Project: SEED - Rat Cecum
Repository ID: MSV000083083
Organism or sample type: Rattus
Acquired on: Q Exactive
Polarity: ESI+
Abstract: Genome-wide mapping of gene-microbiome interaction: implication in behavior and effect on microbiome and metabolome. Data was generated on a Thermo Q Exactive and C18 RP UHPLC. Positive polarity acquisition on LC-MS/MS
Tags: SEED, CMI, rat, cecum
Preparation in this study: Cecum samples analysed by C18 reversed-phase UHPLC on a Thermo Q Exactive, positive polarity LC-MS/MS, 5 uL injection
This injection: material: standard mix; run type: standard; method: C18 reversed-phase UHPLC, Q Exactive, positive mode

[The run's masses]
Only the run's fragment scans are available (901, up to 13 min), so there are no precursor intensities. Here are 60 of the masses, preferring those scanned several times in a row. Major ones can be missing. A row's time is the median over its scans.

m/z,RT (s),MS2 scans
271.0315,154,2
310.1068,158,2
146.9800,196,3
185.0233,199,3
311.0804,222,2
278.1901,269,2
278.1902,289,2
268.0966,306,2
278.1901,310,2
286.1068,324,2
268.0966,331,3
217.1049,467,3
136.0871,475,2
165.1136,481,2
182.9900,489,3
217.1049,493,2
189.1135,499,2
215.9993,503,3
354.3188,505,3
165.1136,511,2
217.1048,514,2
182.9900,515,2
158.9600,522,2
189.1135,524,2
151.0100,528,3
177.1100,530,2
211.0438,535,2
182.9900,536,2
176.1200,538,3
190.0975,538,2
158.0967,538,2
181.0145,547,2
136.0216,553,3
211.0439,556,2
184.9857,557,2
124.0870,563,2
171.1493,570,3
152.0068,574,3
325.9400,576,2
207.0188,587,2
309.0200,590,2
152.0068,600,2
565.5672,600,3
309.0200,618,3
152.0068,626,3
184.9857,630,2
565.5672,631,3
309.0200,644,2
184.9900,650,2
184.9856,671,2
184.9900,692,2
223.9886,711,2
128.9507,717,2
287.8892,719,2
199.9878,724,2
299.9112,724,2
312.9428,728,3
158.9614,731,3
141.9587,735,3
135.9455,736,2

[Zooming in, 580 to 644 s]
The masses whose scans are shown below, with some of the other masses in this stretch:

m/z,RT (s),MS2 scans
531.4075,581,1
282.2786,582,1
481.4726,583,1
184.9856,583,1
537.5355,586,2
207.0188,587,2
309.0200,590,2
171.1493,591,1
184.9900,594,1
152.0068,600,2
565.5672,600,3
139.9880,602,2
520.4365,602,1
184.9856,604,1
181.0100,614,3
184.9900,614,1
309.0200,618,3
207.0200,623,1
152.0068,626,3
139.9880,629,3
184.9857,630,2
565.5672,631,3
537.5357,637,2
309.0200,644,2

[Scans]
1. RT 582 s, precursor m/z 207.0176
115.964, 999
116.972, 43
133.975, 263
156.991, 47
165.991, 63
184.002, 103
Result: Reads as inorganic or metal-containing ion.

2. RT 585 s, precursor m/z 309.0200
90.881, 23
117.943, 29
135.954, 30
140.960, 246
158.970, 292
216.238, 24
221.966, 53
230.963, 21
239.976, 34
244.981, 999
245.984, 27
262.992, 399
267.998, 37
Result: Reads as inorganic or metal-containing ion.

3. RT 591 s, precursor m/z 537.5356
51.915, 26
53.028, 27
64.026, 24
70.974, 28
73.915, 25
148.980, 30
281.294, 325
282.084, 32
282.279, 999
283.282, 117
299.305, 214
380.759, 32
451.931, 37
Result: Tentatively N-[2-(hexadecanoylamino)ethyl]hexadecanamide, CCCCCCCCCCCCCCCC(=O)NCCNC(=O)CCCCCCCCCCCCCCC or a related isomer (C34H68N2O2, [M+H]+).
Fragment ions: m/z 299.305 C18H39N2O+; m/z 282.279 C18H36NO+; m/z 281.294 C18H37N2+

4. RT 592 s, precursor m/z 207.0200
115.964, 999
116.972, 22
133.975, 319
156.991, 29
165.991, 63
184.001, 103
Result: Reads as inorganic or metal-containing ion. This scan alone may not settle the call.

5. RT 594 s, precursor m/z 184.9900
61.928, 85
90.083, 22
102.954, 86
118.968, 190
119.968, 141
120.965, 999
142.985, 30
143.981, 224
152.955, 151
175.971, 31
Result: Reads as inorganic or metal-containing ion.

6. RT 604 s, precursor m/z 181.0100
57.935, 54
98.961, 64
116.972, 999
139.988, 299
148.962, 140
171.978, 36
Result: Reads as inorganic or metal-containing ion.

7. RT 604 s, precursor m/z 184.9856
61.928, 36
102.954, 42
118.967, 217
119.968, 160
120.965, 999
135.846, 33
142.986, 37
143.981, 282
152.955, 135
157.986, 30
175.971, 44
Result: Reads as inorganic or metal-containing ion.

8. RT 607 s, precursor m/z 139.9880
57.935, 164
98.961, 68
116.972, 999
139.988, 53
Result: Reads as inorganic or metal-containing ion.

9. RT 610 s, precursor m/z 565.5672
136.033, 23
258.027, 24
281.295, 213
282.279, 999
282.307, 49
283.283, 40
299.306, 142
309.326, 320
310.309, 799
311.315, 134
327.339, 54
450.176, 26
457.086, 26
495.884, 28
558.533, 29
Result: Likely N-[2-(hexadecanoylamino)ethyl]octadecanamide, CCCCCCCCCCCCCCCCCC(=O)NCCNC(=O)CCCCCCCCCCCCCCC or a close isomer (C36H72N2O2, [M+H]+).
Fragment ions: m/z 310.309 C20H40NO+; m/z 309.326 C20H41N2+; m/z 299.306 C18H39N2O+; m/z 282.279 C18H36NO+; m/z 281.295 C18H37N2+

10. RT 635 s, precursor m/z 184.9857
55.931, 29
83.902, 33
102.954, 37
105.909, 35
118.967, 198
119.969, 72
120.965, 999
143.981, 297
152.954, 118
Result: Reads as inorganic or metal-containing ion.

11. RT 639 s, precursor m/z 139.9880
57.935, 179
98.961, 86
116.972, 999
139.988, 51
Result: Reads as inorganic or metal-containing ion.

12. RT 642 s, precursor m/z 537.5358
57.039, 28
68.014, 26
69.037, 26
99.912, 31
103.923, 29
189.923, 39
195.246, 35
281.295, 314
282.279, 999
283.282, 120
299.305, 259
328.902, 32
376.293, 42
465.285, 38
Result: Tentatively N-[2-(hexadecanoylamino)ethyl]hexadecanamide, CCCCCCCCCCCCCCCC(=O)NCCNC(=O)CCCCCCCCCCCCCCC or a related isomer (C34H68N2O2, [M+H]+). Likely class: Fatty Acyls.
Fragment ions: m/z 299.305 C18H39N2O+; m/z 282.279 C18H36NO+; m/z 281.295 C18H37N2+

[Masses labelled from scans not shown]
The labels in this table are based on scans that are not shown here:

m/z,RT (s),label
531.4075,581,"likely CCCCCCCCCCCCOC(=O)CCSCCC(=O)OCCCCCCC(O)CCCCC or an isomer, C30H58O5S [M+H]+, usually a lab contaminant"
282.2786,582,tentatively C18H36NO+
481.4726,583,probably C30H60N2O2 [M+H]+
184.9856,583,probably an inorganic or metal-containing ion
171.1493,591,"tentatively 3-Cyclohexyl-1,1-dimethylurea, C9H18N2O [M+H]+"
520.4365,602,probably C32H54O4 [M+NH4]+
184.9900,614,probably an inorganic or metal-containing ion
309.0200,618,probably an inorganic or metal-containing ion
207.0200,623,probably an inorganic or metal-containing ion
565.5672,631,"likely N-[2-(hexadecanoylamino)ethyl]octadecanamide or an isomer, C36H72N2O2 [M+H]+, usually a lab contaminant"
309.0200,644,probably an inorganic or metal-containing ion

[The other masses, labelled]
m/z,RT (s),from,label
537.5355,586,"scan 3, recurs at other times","tentatively N-[2-(hexadecanoylamino)ethyl]hexadecanamide or an isomer, C34H68N2O2 [M+H]+, usually a lab contaminant (perhaps background, or a peak's tail)"
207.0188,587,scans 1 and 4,probably an inorganic or metal-containing ion
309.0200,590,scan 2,probably an inorganic or metal-containing ion
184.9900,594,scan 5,probably an inorganic or metal-containing ion
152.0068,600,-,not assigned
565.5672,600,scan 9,"likely N-[2-(hexadecanoylamino)ethyl]octadecanamide or an isomer, C36H72N2O2 [M+H]+, usually a lab contaminant"
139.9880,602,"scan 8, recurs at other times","probably an inorganic or metal-containing ion (perhaps background, or a peak's tail)"
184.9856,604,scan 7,probably an inorganic or metal-containing ion
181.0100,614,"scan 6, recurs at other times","probably an inorganic or metal-containing ion (perhaps background, or a peak's tail)"
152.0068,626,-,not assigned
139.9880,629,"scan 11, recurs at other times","probably an inorganic or metal-containing ion (perhaps background, or a peak's tail)"
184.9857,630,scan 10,probably an inorganic or metal-containing ion
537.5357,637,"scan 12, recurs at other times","tentatively N-[2-(hexadecanoylamino)ethyl]hexadecanamide or an isomer, C34H68N2O2 [M+H]+, usually a lab contaminant (perhaps background, or a peak's tail)"